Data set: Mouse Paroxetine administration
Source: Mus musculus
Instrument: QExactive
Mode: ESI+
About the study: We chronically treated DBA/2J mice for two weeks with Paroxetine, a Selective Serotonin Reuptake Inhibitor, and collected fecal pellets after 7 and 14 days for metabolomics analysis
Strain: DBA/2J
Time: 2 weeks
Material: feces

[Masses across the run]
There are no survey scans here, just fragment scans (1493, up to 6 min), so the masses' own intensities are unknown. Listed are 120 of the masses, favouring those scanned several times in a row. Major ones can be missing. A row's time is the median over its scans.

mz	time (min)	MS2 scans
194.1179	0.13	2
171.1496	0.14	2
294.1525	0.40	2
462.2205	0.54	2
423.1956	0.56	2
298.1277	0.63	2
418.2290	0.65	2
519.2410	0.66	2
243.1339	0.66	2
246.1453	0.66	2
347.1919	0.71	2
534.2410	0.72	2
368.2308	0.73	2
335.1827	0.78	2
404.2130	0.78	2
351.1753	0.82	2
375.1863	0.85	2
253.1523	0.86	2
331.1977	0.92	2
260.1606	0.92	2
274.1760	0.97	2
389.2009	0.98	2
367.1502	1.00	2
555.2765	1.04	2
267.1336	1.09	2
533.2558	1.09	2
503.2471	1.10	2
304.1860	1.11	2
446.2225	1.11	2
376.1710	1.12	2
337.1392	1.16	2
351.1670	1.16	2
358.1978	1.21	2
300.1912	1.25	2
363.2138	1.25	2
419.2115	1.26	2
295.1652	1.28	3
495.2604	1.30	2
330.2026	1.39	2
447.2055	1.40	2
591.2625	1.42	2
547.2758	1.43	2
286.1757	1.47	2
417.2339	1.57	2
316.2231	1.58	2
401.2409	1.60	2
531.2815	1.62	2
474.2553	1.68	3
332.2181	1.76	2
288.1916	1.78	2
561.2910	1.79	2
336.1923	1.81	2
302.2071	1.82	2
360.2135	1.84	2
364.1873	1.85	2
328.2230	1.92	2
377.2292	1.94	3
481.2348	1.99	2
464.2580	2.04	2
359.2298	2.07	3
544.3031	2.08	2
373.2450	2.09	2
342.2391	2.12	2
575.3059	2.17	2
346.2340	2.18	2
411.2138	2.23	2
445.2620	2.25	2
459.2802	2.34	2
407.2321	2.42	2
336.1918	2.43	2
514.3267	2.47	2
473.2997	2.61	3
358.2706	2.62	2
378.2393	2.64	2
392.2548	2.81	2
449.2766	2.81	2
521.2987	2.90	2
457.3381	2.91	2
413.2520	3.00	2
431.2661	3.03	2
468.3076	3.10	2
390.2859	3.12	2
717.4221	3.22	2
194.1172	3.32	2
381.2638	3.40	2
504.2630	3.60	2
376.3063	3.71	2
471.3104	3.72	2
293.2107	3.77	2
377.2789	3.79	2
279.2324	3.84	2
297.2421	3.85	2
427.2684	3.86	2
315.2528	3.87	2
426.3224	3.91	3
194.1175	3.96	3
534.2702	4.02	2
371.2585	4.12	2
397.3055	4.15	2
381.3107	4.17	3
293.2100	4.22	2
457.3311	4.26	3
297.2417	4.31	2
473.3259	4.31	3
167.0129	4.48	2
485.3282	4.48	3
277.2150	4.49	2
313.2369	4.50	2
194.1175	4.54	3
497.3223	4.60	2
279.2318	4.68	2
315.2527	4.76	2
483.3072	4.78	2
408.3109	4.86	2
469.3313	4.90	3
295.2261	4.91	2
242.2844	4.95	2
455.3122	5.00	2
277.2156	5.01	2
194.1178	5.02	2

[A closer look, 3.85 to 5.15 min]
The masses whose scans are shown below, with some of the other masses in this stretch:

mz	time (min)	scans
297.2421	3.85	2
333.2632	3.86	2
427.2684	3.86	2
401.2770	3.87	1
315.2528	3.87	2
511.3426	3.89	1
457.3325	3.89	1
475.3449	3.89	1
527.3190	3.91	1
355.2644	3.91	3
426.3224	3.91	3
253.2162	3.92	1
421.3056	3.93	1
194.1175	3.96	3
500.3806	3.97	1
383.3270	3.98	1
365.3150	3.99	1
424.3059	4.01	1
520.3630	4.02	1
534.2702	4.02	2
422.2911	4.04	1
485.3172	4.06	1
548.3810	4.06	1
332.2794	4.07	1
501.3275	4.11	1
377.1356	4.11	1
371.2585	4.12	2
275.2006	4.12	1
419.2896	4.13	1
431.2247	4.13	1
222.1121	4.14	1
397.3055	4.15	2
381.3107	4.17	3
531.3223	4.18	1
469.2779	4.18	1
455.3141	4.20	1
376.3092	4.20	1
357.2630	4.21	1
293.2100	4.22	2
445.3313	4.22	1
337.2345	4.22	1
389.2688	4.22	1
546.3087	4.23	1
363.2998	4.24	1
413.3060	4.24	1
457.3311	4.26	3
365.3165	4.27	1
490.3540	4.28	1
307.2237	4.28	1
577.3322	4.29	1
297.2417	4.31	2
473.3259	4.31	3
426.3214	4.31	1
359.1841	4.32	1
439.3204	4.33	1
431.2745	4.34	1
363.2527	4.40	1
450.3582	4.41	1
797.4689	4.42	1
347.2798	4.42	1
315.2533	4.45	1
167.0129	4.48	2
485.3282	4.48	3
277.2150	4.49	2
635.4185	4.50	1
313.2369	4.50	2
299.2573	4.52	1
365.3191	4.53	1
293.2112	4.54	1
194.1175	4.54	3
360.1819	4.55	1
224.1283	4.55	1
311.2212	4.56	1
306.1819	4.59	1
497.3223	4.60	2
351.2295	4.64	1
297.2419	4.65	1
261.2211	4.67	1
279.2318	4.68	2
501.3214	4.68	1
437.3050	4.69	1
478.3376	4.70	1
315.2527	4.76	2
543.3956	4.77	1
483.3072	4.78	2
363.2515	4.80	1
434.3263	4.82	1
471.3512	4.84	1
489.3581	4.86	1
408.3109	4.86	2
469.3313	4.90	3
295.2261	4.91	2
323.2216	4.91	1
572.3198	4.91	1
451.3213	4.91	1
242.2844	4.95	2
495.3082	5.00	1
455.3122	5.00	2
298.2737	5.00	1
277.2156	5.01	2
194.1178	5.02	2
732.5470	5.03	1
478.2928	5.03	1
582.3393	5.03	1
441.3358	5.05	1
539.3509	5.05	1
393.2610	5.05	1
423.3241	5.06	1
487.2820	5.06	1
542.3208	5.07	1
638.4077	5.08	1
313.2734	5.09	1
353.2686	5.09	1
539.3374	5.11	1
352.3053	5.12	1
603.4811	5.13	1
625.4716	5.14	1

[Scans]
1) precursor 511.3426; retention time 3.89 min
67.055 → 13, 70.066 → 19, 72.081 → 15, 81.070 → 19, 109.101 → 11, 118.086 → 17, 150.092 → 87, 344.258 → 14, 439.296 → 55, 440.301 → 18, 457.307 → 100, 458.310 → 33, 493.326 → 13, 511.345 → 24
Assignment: Fragments with one fitting formula: 118.086 C5H12NO2+, 109.101 C8H13+, 81.070 C6H9+, 72.081 C4H10N+, 70.066 C4H8N+, 67.055 C5H7+.

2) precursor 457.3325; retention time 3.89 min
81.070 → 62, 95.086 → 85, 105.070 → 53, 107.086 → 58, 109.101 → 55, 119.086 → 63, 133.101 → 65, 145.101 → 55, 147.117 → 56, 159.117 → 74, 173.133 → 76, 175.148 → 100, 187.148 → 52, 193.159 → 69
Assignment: Fragments with one fitting formula: 173.133 C13H17+, 159.117 C12H15+, 147.117 C11H15+, 145.101 C11H13+, 133.101 C10H13+, 119.086 C9H11+, 109.101 C8H13+, 107.086 C8H11+, 105.070 C8H9+, 95.086 C7H11+, 81.070 C6H9+.

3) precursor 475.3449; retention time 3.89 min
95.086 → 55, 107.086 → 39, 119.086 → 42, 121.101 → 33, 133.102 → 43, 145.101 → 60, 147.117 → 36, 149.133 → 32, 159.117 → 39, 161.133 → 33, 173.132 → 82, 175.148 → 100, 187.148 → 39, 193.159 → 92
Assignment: Fragments with one fitting formula: 173.132 C13H17+, 161.133 C12H17+, 159.117 C12H15+, 149.133 C11H17+, 147.117 C11H15+, 145.101 C11H13+, 133.102 C10H13+, 121.101 C9H13+, 119.086 C9H11+, 107.086 C8H11+, 95.086 C7H11+.

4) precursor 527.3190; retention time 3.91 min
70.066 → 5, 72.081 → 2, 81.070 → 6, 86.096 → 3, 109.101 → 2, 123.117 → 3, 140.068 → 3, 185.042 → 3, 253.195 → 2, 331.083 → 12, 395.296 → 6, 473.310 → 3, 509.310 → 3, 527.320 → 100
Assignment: Ion formula probably C24H43N6O7+. This spectrum alone may not be enough to confirm it.
Peak formulas, by exact mass:
  m/z 70.066 C4H8N+
  m/z 72.081 C4H10N+
  m/z 81.070 C6H9+
  m/z 86.096 C5H12N+
  m/z 109.101 C8H13+
  m/z 123.117 C9H15+
  m/z 140.068 C5H8N4O+•
  m/z 253.195 C19H25+
  m/z 395.296 C16H39N6O5+
  m/z 473.310 C21H41N6O6+ loss of C3H2O
  m/z 509.310 C24H41N6O6+ loss of H2O
  m/z 527.320 precursor

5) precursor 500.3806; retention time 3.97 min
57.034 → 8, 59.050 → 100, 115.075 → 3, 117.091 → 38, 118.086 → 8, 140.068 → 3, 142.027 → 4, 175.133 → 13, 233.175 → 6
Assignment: [M+NH4]+ of C24H50O9, probably PPG (8), CC(O)COC(C)COC(C)COC(C)COC(C)COC(C)COC(C)COC(C)CO. Likely class: Organooxygen compounds.
Peak formulas, by exact mass:
  m/z 57.034 C3H5O+
  m/z 59.050 C3H7O+
  m/z 117.091 C6H13O2+
  m/z 175.133 C9H19O3+
  m/z 233.175 C12H25O4+
Structure candidates for C24H50O9 [M+NH4]+, most likely first:
  PPG (8), CC(O)COC(C)COC(C)COC(C)COC(C)COC(C)COC(C)COC(C)CO (0.72)
  CC(O)COC(C)COC(C)COC(C)COCC(C)OCC(C)OCC(C)OCC(C)O (0.06)
  not listed (0.22)

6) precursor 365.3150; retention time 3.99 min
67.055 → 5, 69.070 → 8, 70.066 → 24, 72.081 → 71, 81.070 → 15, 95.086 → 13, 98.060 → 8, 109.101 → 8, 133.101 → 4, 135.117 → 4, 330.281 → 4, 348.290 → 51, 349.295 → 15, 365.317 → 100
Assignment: Tentatively the lipid FA 18:3;O amide of putrescine (C22H40N2O2, [M+H]+).
Peak formulas, by exact mass:
  m/z 67.055 C5H7+
  m/z 69.070 C5H9+
  m/z 70.066 C4H8N+
  m/z 72.081 C4H10N+
  m/z 81.070 C6H9+
  m/z 95.086 C7H11+
  m/z 98.060 C5H8NO+
  m/z 109.101 C8H13+
  m/z 133.101 C10H13+
  m/z 135.117 C10H15+
  m/z 330.281 C22H36NO+ loss of H2O + NH3
  m/z 348.290 C22H38NO2+ loss of NH3
  m/z 365.317 precursor

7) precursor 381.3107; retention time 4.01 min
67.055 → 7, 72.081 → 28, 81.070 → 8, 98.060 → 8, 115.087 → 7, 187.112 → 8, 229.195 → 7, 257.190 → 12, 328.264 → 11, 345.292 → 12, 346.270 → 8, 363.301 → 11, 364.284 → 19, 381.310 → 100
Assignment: Ion C22H41N2O3+, likely [M+H]+ of C22H40N2O3; structure open. A better scan would help confirm this.
Peak formulas, by exact mass:
  m/z 67.055 C5H7+
  m/z 72.081 C4H10N+
  m/z 81.070 C6H9+
  m/z 98.060 C5H8NO+
  m/z 115.087 C5H11N2O+
  m/z 187.112 C13H15O+
  m/z 328.264 C22H34NO+ loss of 2 H2O + NH3
  m/z 345.292 C22H37N2O+ loss of 2 H2O
  m/z 363.301 C22H39N2O2+ loss of H2O
  m/z 364.284 C22H38NO3+ loss of NH3
  m/z 381.310 precursor

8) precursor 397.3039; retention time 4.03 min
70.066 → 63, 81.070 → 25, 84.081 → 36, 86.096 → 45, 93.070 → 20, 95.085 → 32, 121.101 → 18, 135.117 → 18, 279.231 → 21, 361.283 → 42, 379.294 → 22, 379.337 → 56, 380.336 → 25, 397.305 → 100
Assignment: Ion formula probably C22H41N2O4+. A better scan would help confirm this.
Peak formulas, by exact mass:
  m/z 70.066 C4H8N+
  m/z 81.070 C6H9+
  m/z 84.081 C5H10N+
  m/z 86.096 C5H12N+
  m/z 93.070 C7H9+
  m/z 95.085 C7H11+
  m/z 121.101 C9H13+
  m/z 135.117 C10H15+
  m/z 279.231 C18H31O2+
  m/z 379.294 C22H39N2O3+ loss of H2O
  m/z 397.305 precursor

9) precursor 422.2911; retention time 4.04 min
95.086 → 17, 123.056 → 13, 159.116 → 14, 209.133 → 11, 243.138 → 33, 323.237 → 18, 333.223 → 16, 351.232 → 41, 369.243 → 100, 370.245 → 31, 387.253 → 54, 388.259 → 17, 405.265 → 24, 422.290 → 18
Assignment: Tentatively 3a-7,12-diketo-cholanic-acid, CC(CCC(=O)O)C1CCC2C3C(=O)CC4CC(O)CCC4(C)C3CC(=O)C12C or a related isomer (C24H36O5, [M+NH4]+). Likely class: Steroids and steroid derivatives.
Peak formulas, by exact mass:
  m/z 95.086 C7H11+
  m/z 159.116 C12H15+
  m/z 209.133 C16H17+
  m/z 323.237 C23H31O+
  m/z 333.223 C24H29O+
  m/z 351.232 C24H31O2+
  m/z 369.243 C24H33O3+ loss of 2 H2O + NH3
  m/z 387.253 C24H35O4+ loss of H2O + NH3
  m/z 405.265 C24H37O5+ loss of NH3
  m/z 422.290 precursor
Structure candidates for C24H36O5 [M+NH4]+, most likely first:
  3a-7,12-diketo-cholanic-acid, CC(CCC(=O)O)C1CCC2C3C(=O)CC4CC(O)CCC4(C)C3CC(=O)C12C (0.44)
  not listed (0.56)

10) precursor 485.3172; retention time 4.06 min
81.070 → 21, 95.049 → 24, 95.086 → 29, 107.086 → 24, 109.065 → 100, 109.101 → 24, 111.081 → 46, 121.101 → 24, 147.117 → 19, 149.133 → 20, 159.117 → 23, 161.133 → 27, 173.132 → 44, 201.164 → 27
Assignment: Fragments with one fitting formula: 173.132 C13H17+, 161.133 C12H17+, 159.117 C12H15+, 149.133 C11H17+, 147.117 C11H15+, 121.101 C9H13+, 109.101 C8H13+, 107.086 C8H11+, 95.086 C7H11+, 81.070 C6H9+.

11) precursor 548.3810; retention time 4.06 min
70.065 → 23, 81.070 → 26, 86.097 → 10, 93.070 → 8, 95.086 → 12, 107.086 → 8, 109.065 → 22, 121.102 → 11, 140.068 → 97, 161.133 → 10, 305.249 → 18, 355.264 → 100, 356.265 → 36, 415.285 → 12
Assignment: Fragments with one fitting formula: 161.133 C12H17+, 121.102 C9H13+, 107.086 C8H11+, 95.086 C7H11+, 93.070 C7H9+, 86.097 C5H12N+, 81.070 C6H9+, 70.065 C4H8N+.

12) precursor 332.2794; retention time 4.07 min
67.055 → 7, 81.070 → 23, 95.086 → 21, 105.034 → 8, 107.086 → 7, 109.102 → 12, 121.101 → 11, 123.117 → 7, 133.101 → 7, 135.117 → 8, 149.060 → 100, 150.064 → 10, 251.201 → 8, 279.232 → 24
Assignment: Ion C18H38NO4+, likely [M+NH4]+ of C18H34O4; structure open.

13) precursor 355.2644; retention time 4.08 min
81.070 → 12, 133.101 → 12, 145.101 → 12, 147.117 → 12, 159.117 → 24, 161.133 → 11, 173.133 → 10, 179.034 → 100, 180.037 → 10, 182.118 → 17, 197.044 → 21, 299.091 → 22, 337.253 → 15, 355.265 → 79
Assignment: Ion formula C24H35O2+; adduct and structure open. Possibly formed in the source.

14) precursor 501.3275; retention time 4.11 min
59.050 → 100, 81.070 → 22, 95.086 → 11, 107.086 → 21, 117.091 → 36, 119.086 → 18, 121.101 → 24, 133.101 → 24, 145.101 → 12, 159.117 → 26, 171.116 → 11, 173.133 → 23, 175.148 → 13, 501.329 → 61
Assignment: Formula candidates: C23H49O11+ 0.32. Fragments with one fitting formula: 173.133 C13H17+, 171.116 C13H15+, 159.117 C12H15+, 145.101 C11H13+, 133.101 C10H13+, 121.101 C9H13+, 119.086 C9H11+, 107.086 C8H11+, 95.086 C7H11+, 81.070 C6H9+, 59.050 C3H7O+.

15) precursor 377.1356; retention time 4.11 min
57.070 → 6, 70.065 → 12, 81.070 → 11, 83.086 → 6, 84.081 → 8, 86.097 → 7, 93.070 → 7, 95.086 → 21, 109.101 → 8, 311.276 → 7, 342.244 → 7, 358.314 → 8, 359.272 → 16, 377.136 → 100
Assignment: Fragments with one fitting formula: 109.101 C8H13+, 95.086 C7H11+, 93.070 C7H9+, 86.097 C5H12N+, 84.081 C5H10N+, 83.086 C6H11+, 81.070 C6H9+, 70.065 C4H8N+, 57.070 C4H9+.

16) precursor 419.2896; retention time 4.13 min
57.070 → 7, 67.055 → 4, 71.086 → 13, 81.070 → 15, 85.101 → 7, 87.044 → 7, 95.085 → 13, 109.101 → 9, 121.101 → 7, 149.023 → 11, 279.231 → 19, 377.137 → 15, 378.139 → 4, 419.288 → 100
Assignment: Fragments with one fitting formula: 121.101 C9H13+, 109.101 C8H13+, 95.085 C7H11+, 87.044 C4H7O2+, 85.101 C6H13+, 81.070 C6H9+, 71.086 C5H11+, 67.055 C5H7+, 57.070 C4H9+.

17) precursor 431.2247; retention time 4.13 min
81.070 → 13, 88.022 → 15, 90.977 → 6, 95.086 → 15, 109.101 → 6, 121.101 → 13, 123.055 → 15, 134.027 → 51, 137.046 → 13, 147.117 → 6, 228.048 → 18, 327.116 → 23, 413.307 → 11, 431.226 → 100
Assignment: Fragments with one fitting formula: 147.117 C11H15+, 121.101 C9H13+, 109.101 C8H13+, 95.086 C7H11+, 81.070 C6H9+.

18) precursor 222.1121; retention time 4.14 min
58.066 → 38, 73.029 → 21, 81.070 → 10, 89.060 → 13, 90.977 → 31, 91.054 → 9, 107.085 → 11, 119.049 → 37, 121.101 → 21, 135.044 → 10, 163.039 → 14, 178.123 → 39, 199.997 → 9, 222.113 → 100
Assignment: Ion formula probably C12H16NO3+.
Peak formulas, by exact mass:
  m/z 58.066 C3H8N+
  m/z 73.029 C3H5O2+
  m/z 81.070 C6H9+
  m/z 91.054 C7H7+
  m/z 107.085 C8H11+
  m/z 119.049 C8H7O+
  m/z 121.101 C9H13+
  m/z 135.044 C8H7O2+ loss of C4H9NO
  m/z 163.039 C9H7O3+ loss of C3H9N
  m/z 178.123 C11H16NO+ loss of CO2
  m/z 222.113 precursor

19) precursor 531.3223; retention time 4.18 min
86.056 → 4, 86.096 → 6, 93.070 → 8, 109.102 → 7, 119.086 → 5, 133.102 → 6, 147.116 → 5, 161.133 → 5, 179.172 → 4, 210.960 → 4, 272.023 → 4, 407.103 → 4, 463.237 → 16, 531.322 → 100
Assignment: Fragments with one fitting formula: 161.133 C12H17+, 133.102 C10H13+, 119.086 C9H11+, 109.102 C8H13+, 93.070 C7H9+, 86.096 C5H12N+.

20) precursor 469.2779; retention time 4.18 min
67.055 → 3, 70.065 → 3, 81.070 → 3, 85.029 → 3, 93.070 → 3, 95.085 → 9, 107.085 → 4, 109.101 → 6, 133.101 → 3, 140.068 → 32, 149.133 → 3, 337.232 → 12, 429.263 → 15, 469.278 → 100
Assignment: Fragments with one fitting formula: 149.133 C11H17+, 133.101 C10H13+, 109.101 C8H13+, 107.085 C8H11+, 95.085 C7H11+, 93.070 C7H9+, 85.029 C4H5O2+, 81.070 C6H9+, 70.065 C4H8N+, 67.055 C5H7+.

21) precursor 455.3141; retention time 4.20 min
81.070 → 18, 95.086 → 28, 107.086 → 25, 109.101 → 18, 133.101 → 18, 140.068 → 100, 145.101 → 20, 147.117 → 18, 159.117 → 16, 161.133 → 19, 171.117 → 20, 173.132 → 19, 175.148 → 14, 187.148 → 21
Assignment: Ion formula C29H43O4+; adduct and structure open.
Peak formulas, by exact mass:
  m/z 81.070 C6H9+
  m/z 95.086 C7H11+
  m/z 107.086 C8H11+
  m/z 109.101 C8H13+
  m/z 133.101 C10H13+
  m/z 145.101 C11H13+
  m/z 147.117 C11H15+
  m/z 159.117 C12H15+
  m/z 161.133 C12H17+
  m/z 171.117 C13H15+
  m/z 173.132 C13H17+
  m/z 175.148 C13H19+
  m/z 187.148 C14H19+

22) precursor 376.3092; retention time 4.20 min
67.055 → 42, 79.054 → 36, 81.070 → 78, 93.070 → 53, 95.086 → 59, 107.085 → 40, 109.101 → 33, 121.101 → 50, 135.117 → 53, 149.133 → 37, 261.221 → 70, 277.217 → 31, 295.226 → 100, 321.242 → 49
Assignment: Fragments with one fitting formula: 149.133 C11H17+, 135.117 C10H15+, 121.101 C9H13+, 109.101 C8H13+, 107.085 C8H11+, 95.086 C7H11+, 93.070 C7H9+, 81.070 C6H9+, 79.054 C6H7+, 67.055 C5H7+.

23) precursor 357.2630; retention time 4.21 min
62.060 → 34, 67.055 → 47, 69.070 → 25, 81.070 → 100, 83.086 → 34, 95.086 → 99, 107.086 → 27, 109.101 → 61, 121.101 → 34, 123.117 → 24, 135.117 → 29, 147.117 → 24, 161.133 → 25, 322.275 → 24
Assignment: Ion C20H37O5+, likely [M+H]+ of C20H36O5; structure open.
Peak formulas, by exact mass:
  m/z 67.055 C5H7+
  m/z 69.070 C5H9+
  m/z 81.070 C6H9+
  m/z 83.086 C6H11+
  m/z 95.086 C7H11+
  m/z 107.086 C8H11+
  m/z 109.101 C8H13+
  m/z 121.101 C9H13+
  m/z 123.117 C9H15+
  m/z 135.117 C10H15+
  m/z 147.117 C11H15+
  m/z 161.133 C12H17+

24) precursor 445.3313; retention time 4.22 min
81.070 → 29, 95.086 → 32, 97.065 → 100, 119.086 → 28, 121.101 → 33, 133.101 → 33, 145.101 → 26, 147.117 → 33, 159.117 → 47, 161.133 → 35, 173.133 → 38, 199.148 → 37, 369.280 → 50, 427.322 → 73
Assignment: Precursor loses H2O to 427.322. Fragments with one fitting formula: 173.133 C13H17+, 161.133 C12H17+, 159.117 C12H15+, 147.117 C11H15+, 145.101 C11H13+, 133.101 C10H13+, 121.101 C9H13+, 119.086 C9H11+, 95.086 C7H11+, 81.070 C6H9+.

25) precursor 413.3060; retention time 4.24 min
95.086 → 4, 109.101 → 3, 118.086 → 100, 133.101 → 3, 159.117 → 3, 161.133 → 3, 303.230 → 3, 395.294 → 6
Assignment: Ion formula C27H41O3+; adduct and structure open. Some main peaks are unassigned, so the spectrum may be mixed.

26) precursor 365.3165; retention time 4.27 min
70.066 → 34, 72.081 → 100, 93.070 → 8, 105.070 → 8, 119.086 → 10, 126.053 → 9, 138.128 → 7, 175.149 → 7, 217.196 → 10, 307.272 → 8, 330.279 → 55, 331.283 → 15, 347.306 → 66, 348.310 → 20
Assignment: Tentatively the lipid FA 18:3;O amide of putrescine (C22H40N2O2, [M+H]+).
Peak formulas, by exact mass:
  m/z 70.066 C4H8N+
  m/z 72.081 C4H10N+
  m/z 93.070 C7H9+
  m/z 105.070 C8H9+
  m/z 119.086 C9H11+
  m/z 138.128 C9H16N+
  m/z 175.149 C13H19+
  m/z 217.196 C16H25+
  m/z 330.279 C22H36NO+ loss of H2O + NH3
  m/z 347.306 C22H39N2O+ loss of H2O

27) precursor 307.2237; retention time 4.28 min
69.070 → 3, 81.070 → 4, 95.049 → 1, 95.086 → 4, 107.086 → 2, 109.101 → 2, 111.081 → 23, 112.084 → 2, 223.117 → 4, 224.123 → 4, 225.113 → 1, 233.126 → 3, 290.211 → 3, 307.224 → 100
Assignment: Fragments with one fitting formula: 109.101 C8H13+, 107.086 C8H11+, 95.086 C7H11+, 81.070 C6H9+, 69.070 C5H9+.

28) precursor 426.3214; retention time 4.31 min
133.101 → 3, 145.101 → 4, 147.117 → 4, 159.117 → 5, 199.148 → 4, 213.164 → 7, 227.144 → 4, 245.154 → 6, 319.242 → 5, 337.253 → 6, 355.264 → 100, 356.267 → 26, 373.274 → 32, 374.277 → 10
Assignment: [M+NH4]+, C24H40O5, O=C(O)CCC(C)C1CCC2C3C(O)CC4CC(O)CCC4(C)C3CC(O)C12C, cholic acid [level 2] Isomers are not excluded. Compound class: Lipids and lipid-like molecules / Steroids and steroid derivatives.
Peak formulas, by exact mass:
  m/z 133.101 C10H13+
  m/z 145.101 C11H13+
  m/z 147.117 C11H15+
  m/z 159.117 C12H15+
  m/z 199.148 C15H19+
  m/z 213.164 C16H21+
  m/z 227.144 C16H19O+
  m/z 337.253 C24H33O+
  m/z 355.264 C24H35O2+
  m/z 373.274 C24H37O3+ loss of 2 H2O + NH3

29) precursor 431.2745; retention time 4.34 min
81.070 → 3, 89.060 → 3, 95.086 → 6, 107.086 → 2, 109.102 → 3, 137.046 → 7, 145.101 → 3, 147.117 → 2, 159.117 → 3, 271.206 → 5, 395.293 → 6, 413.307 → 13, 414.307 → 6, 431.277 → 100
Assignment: Elutes with scan 28, and together they fit one molecule, C24H40O5, as [M+NH4]+ there and [M+Na]+ here. Going by this scan only: Fragments with one fitting formula: 159.117 C12H15+, 147.117 C11H15+, 145.101 C11H13+, 109.102 C8H13+, 107.086 C8H11+, 95.086 C7H11+, 89.060 C4H9O2+, 81.070 C6H9+.

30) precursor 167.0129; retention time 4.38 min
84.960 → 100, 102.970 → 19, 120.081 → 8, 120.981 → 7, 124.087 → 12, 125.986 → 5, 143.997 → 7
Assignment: Reads as calcium adduct ion (CaC5H7N2O2+).

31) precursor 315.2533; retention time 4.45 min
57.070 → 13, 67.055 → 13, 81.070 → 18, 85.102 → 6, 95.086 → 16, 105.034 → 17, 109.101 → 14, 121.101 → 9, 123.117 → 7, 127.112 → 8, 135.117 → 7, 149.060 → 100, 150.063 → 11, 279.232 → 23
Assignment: Ion formula C18H35O4+; adduct and structure open.
Peak formulas, by exact mass:
  m/z 57.070 C4H9+
  m/z 67.055 C5H7+
  m/z 81.070 C6H9+
  m/z 85.102 C6H13+
  m/z 95.086 C7H11+
  m/z 105.034 C7H5O+
  m/z 109.101 C8H13+
  m/z 121.101 C9H13+
  m/z 123.117 C9H15+
  m/z 127.112 C8H15O+
  m/z 135.117 C10H15+
  m/z 279.232 C18H31O2+ loss of 2 H2O

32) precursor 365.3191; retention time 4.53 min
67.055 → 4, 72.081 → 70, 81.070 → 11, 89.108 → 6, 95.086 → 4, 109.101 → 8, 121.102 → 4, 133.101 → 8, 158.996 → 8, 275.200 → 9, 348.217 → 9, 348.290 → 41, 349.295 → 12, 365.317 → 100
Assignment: Tentatively the lipid FA 18:3;O amide of putrescine (C22H40N2O2, [M+H]+).
Peak formulas, by exact mass:
  m/z 67.055 C5H7+
  m/z 72.081 C4H10N+
  m/z 81.070 C6H9+
  m/z 89.108 C4H13N2+
  m/z 95.086 C7H11+
  m/z 109.101 C8H13+
  m/z 121.102 C9H13+
  m/z 133.101 C10H13+
  m/z 348.290 C22H38NO2+ loss of NH3
  m/z 365.317 precursor

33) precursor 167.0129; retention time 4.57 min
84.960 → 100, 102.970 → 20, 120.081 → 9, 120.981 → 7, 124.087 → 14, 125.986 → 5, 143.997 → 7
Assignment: Reads as calcium adduct ion (CaC5H7N2O2+).

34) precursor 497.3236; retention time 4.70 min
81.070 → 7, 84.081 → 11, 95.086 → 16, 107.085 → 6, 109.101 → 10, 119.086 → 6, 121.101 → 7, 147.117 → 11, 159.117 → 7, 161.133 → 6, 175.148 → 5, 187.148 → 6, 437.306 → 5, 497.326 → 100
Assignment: Formula candidates: C26H45N2O7+ 0.11. Fragments with one fitting formula: 161.133 C12H17+, 159.117 C12H15+, 147.117 C11H15+, 121.101 C9H13+, 119.086 C9H11+, 109.101 C8H13+, 107.085 C8H11+, 95.086 C7H11+, 84.081 C5H10N+, 81.070 C6H9+.

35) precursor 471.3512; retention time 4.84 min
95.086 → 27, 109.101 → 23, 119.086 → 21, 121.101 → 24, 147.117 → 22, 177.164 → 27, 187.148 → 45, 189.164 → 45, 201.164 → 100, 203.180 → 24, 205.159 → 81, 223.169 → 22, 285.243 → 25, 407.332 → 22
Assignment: Fragments with one fitting formula: 147.117 C11H15+, 121.101 C9H13+, 119.086 C9H11+, 109.101 C8H13+, 95.086 C7H11+.

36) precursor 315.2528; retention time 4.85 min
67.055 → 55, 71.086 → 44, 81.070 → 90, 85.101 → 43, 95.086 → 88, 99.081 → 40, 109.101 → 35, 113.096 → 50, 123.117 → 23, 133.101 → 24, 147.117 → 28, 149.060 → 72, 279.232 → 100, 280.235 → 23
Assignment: Tentatively the lipid FA 18:1;O2 (C18H34O4, [M+H]+).
Peak formulas, by exact mass:
  m/z 67.055 C5H7+
  m/z 71.086 C5H11+
  m/z 81.070 C6H9+
  m/z 85.101 C6H13+
  m/z 95.086 C7H11+
  m/z 99.081 C6H11O+
  m/z 109.101 C8H13+
  m/z 113.096 C7H13O+
  m/z 123.117 C9H15+
  m/z 133.101 C10H13+
  m/z 147.117 C11H15+
  m/z 279.232 C18H31O2+ loss of 2 H2O

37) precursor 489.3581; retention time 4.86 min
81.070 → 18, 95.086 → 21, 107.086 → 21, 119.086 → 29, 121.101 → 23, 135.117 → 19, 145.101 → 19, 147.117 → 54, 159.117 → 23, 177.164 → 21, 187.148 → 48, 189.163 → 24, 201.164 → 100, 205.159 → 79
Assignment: euscaphic acid, CC1CCC2(C(=O)O)CCC3(C)C(=CCC4C5(C)CC(O)C(O)C(C)(C)C5CCC43C)C2C1(C)O or a close isomer (C30H48O5, [M+H]+). Likely class: Prenol lipids.
Peak formulas, by exact mass:
  m/z 81.070 C6H9+
  m/z 95.086 C7H11+
  m/z 107.086 C8H11+
  m/z 119.086 C9H11+
  m/z 121.101 C9H13+
  m/z 135.117 C10H15+
  m/z 145.101 C11H13+
  m/z 147.117 C11H15+
  m/z 159.117 C12H15+
  m/z 177.164 C13H21+
  m/z 187.148 C14H19+
  m/z 189.163 C14H21+
  m/z 201.164 C15H21+
  m/z 205.159 C14H21O+
Structure candidates for C30H48O5 [M+H]+, most likely first:
  euscaphic acid, CC1CCC2(C(=O)O)CCC3(C)C(=CCC4C5(C)CC(O)C(O)C(C)(C)C5CCC43C)C2C1(C)O (0.49)
  arjunic acid, CC1(C)CCC2(C(=O)O)CCC3(C)C(=CCC4C5(C)CC(O)C(O)C(C)(C)C5CCC43C)C2C1O (0.07)
  CC(C(=O)O)C1(O)CCC2C3=CCC4C5(C)CC(O)C(O)C(C)(C)C5CCC4(C)C3(C)CCC21C (0.04)
  CC1(C)CCC2(C(=O)O)CCC3(C)C(=CCC4C5(C)CC(O)C(O)C(C)(C)C5CCC43C)C2(O)C1 (0.04)
  not listed (0.36)

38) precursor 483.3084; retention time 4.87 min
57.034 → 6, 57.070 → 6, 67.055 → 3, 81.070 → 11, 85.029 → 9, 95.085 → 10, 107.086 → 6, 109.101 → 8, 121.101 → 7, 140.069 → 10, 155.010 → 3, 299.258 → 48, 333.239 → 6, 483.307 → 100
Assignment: Ion C28H44NaO5+, likely [M+Na]+ of C28H44O5; structure open. A better scan would help confirm this.
Peak formulas, by exact mass:
  m/z 57.034 C3H5O+
  m/z 57.070 C4H9+
  m/z 67.055 C5H7+
  m/z 81.070 C6H9+
  m/z 85.029 C4H5O2+
  m/z 95.085 C7H11+
  m/z 107.086 C8H11+
  m/z 109.101 C8H13+
  m/z 121.101 C9H13+
  m/z 299.258 C18H35O3+
  m/z 333.239 C19H34NaO3+
  m/z 483.307 precursor

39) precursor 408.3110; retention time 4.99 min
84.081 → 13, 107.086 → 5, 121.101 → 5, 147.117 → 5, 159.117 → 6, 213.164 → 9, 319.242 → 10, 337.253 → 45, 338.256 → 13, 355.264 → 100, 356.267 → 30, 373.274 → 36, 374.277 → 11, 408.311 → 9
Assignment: Tentatively 7alpha-hydroxy-3-oxo-5beta-cholan-24-oate, CC(CCC(=O)O)C1CCC2C3C(O)CC4CC(=O)CCC4(C)C3CCC12C or a related isomer (C24H38O4, [M+NH4]+). Likely class: Steroids and steroid derivatives.
Peak formulas, by exact mass:
  m/z 107.086 C8H11+
  m/z 121.101 C9H13+
  m/z 147.117 C11H15+
  m/z 159.117 C12H15+
  m/z 213.164 C16H21+
  m/z 319.242 C24H31+
  m/z 337.253 C24H33O+
  m/z 355.264 C24H35O2+ loss of 2 H2O + NH3
  m/z 373.274 C24H37O3+ loss of H2O + NH3
  m/z 408.311 precursor
Structure candidates for C24H38O4 [M+NH4]+, most likely first:
  7alpha-hydroxy-3-oxo-5beta-cholan-24-oate, CC(CCC(=O)O)C1CCC2C3C(O)CC4CC(=O)CCC4(C)C3CCC12C (0.41)
  12alpha-hydroxy-3-oxo-5beta-cholan-24-oate, CC(CCC(=O)O)C1CCC2C3CCC4CC(=O)CCC4(C)C3CC(O)C12C (0.24)
  3beta-Hydroxy-11-oxo-5beta-cholan-24-oic Acid, CC(CCC(=O)O)C1CCC2C3CCC4CC(O)CCC4(C)C3C(=O)CC12C (0.06)
  CC(CCC(=O)O)C1CCC2C3CC(=O)C4CC(O)CCC4(C)C3CCC12C (0.05)
  not listed (0.24)

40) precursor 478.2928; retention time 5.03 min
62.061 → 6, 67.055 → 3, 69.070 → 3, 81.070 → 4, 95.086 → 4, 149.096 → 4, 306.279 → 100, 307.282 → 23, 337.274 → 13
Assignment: Tentatively GP-NAE 18:2, CCCCCC=CCC=CCCCCCCCC(=O)NCCOP(=O)(O)OCC(O)CO or a related isomer (C23H44NO7P, [M+H]+). Likely class: Glycerophospholipids.
Peak formulas, by exact mass:
  m/z 62.061 C2H8NO+
  m/z 81.070 C6H9+
  m/z 95.086 C7H11+
  m/z 149.096 C10H13O+
  m/z 306.279 C20H36NO+
  m/z 337.274 C21H37O3+

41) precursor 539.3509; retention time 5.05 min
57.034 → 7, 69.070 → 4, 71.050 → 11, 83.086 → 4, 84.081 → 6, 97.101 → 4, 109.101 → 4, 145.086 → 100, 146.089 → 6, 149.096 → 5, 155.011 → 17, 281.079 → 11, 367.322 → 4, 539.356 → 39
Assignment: Fragments with one fitting formula: 84.081 C5H10N+, 71.050 C4H7O+, 57.034 C3H5O+.

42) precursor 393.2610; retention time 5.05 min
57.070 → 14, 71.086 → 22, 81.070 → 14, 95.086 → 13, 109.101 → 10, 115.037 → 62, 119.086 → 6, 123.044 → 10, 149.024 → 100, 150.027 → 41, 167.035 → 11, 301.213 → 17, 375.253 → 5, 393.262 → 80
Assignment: Ion C21H38NaO5+, likely [M+Na]+ of C21H38O5; structure open.
Peak formulas, by exact mass:
  m/z 57.070 C4H9+
  m/z 71.086 C5H11+
  m/z 81.070 C6H9+
  m/z 95.086 C7H11+
  m/z 109.101 C8H13+
  m/z 115.037 C3H8NaO3+
  m/z 119.086 C9H11+
  m/z 123.044 C7H7O2+
  m/z 301.213 C18H30NaO2+ loss of C3H8O3
  m/z 375.253 C21H36NaO4+ loss of H2O
  m/z 393.262 precursor

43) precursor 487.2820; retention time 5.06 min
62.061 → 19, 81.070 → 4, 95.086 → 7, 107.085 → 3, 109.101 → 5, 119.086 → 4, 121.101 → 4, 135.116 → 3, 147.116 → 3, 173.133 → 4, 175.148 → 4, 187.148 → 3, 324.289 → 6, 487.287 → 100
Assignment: Formula candidates: C24H43N2O6S+ 0.10. Fragments with one fitting formula: 173.133 C13H17+, 147.116 C11H15+, 135.116 C10H15+, 121.101 C9H13+, 119.086 C9H11+, 109.101 C8H13+, 107.085 C8H11+, 95.086 C7H11+, 81.070 C6H9+, 62.061 C2H8NO+.

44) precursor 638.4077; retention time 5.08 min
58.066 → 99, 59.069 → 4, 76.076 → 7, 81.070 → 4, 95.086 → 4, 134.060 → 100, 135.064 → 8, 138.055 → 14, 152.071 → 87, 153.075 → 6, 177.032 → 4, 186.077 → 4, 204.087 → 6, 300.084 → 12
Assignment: Tentatively CNc1ccccc1C(=O)OC1CC2(C)C(O)CC3(C)C(C(=O)CC4C5(C)CCC(O)C(C)(CO)C5CCC43C)C2CC1(C)C=O or a related isomer (C38H55NO7, [M+H]+). Likely class: Prenol lipids. A better scan would help confirm this.
Peak formulas, by exact mass:
  m/z 58.066 C3H8N+
  m/z 76.076 C3H10NO+
  m/z 81.070 C6H9+
  m/z 134.060 C8H8NO+
  m/z 138.055 C7H8NO2+
  m/z 152.071 C8H10NO2+
  m/z 204.087 C8H14NO5+
Structure candidates for C38H55NO7 [M+H]+, most likely first:
  CNc1ccccc1C(=O)OC1CC2(C)C(O)CC3(C)C(C(=O)CC4C5(C)CCC(O)C(C)(CO)C5CCC43C)C2CC1(C)C=O (0.36)
  CNc1ccccc1C(=O)OC1CC2(C)C(O)CC3(C)C4(C)CCC5C(C)(CO)C(O)CCC5(C)C4CC4OC43C2CC1(C)C=O (0.15)
  not listed (0.49)

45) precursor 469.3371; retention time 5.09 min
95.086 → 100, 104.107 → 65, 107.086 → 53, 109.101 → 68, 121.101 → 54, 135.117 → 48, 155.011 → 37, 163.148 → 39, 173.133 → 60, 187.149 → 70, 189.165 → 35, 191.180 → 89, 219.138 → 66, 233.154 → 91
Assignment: Fragments with one fitting formula: 173.133 C13H17+, 163.148 C12H19+, 135.117 C10H15+, 121.101 C9H13+, 109.101 C8H13+, 107.086 C8H11+, 104.107 C5H14NO+, 95.086 C7H11+.

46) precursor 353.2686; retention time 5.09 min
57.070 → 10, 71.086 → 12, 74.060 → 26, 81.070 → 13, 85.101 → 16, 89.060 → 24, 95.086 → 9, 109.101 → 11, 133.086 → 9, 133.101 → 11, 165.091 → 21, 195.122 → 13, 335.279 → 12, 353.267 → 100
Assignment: Ion formula probably C19H38NaO4+.
Peak formulas, by exact mass:
  m/z 57.070 C4H9+
  m/z 71.086 C5H11+
  m/z 81.070 C6H9+
  m/z 85.101 C6H13+
  m/z 95.086 C7H11+
  m/z 109.101 C8H13+
  m/z 133.101 C10H13+
  m/z 353.267 precursor

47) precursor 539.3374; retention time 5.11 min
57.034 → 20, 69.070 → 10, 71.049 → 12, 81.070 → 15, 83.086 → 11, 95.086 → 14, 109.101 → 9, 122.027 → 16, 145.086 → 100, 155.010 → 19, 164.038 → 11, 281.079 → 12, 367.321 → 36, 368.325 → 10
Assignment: Ion C26H52O9P+, likely [M+H]+ of C26H51O9P; structure open. Likely class: Glycerophospholipids.
Peak formulas, by exact mass:
  m/z 57.034 C3H5O+
  m/z 69.070 C5H9+
  m/z 71.049 C4H7O+
  m/z 81.070 C6H9+
  m/z 83.086 C6H11+
  m/z 95.086 C7H11+
  m/z 109.101 C8H13+
  m/z 145.086 C7H13O3+
  m/z 155.010 C3H8O5P+
  m/z 281.079 C10H18O7P+
  m/z 367.321 C23H43O3+

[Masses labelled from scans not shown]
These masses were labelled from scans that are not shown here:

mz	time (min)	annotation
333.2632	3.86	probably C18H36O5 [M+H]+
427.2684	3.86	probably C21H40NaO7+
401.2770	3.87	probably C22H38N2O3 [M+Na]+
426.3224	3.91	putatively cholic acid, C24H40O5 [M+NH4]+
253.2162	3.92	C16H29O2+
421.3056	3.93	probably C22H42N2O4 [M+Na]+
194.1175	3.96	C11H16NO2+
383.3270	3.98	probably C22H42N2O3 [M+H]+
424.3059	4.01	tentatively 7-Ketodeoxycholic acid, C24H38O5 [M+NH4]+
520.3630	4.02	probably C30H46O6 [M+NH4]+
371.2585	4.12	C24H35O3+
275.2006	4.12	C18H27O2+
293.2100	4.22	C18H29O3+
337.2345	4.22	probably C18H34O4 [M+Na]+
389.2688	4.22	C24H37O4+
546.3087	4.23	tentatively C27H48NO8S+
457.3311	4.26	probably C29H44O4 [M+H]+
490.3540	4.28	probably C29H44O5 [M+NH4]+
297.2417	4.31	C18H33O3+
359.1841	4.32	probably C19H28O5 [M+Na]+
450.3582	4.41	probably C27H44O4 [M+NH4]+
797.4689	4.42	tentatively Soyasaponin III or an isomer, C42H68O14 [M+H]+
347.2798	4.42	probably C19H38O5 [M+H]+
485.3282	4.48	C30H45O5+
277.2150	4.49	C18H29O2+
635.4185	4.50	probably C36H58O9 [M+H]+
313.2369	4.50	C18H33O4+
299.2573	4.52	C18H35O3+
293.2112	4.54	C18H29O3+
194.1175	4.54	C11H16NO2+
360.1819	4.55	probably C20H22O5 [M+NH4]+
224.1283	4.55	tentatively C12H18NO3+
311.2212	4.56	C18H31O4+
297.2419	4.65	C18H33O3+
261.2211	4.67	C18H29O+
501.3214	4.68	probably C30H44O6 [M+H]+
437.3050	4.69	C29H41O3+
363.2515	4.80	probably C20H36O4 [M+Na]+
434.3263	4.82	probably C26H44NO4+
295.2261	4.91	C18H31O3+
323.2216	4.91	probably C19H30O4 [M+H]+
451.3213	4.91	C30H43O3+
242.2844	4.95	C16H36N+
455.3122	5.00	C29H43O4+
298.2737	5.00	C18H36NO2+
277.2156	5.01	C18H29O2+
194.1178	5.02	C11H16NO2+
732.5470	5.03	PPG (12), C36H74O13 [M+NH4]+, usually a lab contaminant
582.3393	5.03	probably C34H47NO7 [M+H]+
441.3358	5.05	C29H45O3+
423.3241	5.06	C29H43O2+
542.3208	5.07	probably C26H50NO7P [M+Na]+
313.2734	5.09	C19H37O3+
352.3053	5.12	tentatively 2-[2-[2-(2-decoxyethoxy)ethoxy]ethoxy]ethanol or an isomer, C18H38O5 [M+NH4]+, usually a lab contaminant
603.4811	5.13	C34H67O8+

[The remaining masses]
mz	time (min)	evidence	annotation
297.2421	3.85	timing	probably [M+H-2H2O]+ of the molecule that gives 333.2632 (C18H36O5)
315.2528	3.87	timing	probably [M+H-H2O]+ of the molecule that gives 333.2632 (C18H36O5)
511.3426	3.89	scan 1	not assigned
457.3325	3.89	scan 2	not assigned
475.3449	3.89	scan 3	not assigned
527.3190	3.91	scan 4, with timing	tentatively C24H43N6O7+, though it may just be [M+2Na-H]+ of the molecule that gives 500.3806 (likely PPG (8)), usually a lab contaminant
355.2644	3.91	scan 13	probably C24H35O2+
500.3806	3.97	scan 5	likely PPG (8), C24H50O9 [M+NH4]+, usually a lab contaminant
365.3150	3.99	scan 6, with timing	tentatively FA 18:3;O amide of putrescine, C22H40N2O2 [M+H]+, though it may just be [M+H-H2O]+ of the molecule that gives 383.3270 (C22H42N2O3)
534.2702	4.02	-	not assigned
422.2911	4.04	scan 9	tentatively 3a-7,12-diketo-cholanic-acid or an isomer, C24H36O5 [M+NH4]+
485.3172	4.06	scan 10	not assigned
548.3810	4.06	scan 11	not assigned
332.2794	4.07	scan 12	probably C18H34O4 [M+NH4]+
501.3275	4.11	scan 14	not assigned
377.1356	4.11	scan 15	not assigned
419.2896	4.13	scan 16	not assigned
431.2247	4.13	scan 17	not assigned
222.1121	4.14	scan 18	tentatively C12H16NO3+
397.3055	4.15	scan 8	tentatively C22H41N2O4+
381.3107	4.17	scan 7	probably C22H40N2O3 [M+H]+
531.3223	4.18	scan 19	not assigned
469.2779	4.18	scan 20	not assigned
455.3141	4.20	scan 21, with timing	probably [M+H-H2O]+ of the molecule that gives 490.3540 (C29H44O5)
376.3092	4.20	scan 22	not assigned
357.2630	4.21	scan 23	probably C20H36O5 [M+H]+
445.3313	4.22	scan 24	not assigned
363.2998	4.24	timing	probably [M+H-H2O]+ of the molecule that gives 381.3107 (C22H40N2O3)
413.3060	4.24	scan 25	probably C27H41O3+ (the spectrum may be mixed)
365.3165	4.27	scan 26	tentatively FA 18:3;O amide of putrescine, C22H40N2O2 [M+H]+
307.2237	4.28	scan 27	not assigned
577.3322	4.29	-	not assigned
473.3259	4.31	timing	probably [M+H]+ of the molecule that gives 490.3540 (C29H44O5)
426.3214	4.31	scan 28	putatively cholic acid, C24H40O5 [M+NH4]+
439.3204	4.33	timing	probably [M+H-H2O]+ of the molecule that gives 457.3311 (C29H44O4)
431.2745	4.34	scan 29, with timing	probably [M+Na]+ of the molecule that gives 426.3214 (putatively cholic acid)
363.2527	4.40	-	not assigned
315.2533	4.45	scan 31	C18H35O4+
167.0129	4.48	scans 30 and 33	probably a calcium adduct ion
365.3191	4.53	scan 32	tentatively FA 18:3;O amide of putrescine, C22H40N2O2 [M+H]+
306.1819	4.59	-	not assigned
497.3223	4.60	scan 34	not assigned
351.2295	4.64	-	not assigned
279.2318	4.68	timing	probably [M+H-2H2O]+ of the molecule that gives 315.2527 (tentatively FA 18:1;O2)
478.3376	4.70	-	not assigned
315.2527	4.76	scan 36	tentatively FA 18:1;O2, C18H34O4 [M+H]+
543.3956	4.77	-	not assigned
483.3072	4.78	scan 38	probably C28H44O5 [M+Na]+
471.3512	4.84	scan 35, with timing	probably [M+H-H2O]+ of the molecule that gives 489.3581 (euscaphic acid or an isomer)
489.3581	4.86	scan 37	euscaphic acid or an isomer, C30H48O5 [M+H]+
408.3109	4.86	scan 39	tentatively 7alpha-hydroxy-3-oxo-5beta-cholan-24-oate or an isomer, C24H38O4 [M+NH4]+
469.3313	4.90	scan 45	not assigned
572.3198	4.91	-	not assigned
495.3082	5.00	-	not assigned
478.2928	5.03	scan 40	tentatively GP-NAE 18:2 or an isomer, C23H44NO7P [M+H]+
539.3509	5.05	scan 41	not assigned
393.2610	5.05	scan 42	probably C21H38O5 [M+Na]+
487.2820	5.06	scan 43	not assigned
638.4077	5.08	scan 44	tentatively CNc1ccccc1C(=O)OC1CC2(C)C(O)CC3(C)C(C(=O)CC4C5(C)CCC(O)C(C)(CO)C5CCC43C)C2CC1(C)C=O or an isomer, C38H55NO7 [M+H]+
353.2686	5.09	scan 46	tentatively C19H38NaO4+
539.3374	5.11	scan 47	probably C26H51O9P [M+H]+
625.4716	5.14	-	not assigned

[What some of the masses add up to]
- At 3.86 min, 3 masses probably come from one molecule, C18H36O5: 333.2632 [M+H]+, 315.2528 [M+H-H2O]+ and 297.2421 [M+H-2H2O]+.
- At 4.17 min, 2 masses probably come from one molecule, C22H40N2O3: 381.3107 [M+H]+ and 363.2998 [M+H-H2O]+.
- At 4.26 min, 2 masses probably come from one molecule, C29H44O4: 457.3311 [M+H]+ and 439.3204 [M+H-H2O]+.
- At 4.28 min, 3 masses probably come from one molecule, C29H44O5: 490.3540 [M+NH4]+, 473.3259 [M+H]+ and 455.3141 [M+H-H2O]+.
- At 4.31 min, 2 masses probably come from one molecule, putatively cholic acid (C24H40O5): 426.3214 [M+NH4]+ and 431.2745 [M+Na]+.
- At 4.76 min, 2 masses probably come from one molecule, tentatively FA 18:1;O2 (C18H34O4): 315.2527 [M+H]+ and 279.2318 [M+H-2H2O]+.
- At 4.86 min, 2 masses probably come from one molecule, euscaphic acid or an isomer (C30H48O5): 489.3581 [M+H]+ and 471.3512 [M+H-H2O]+.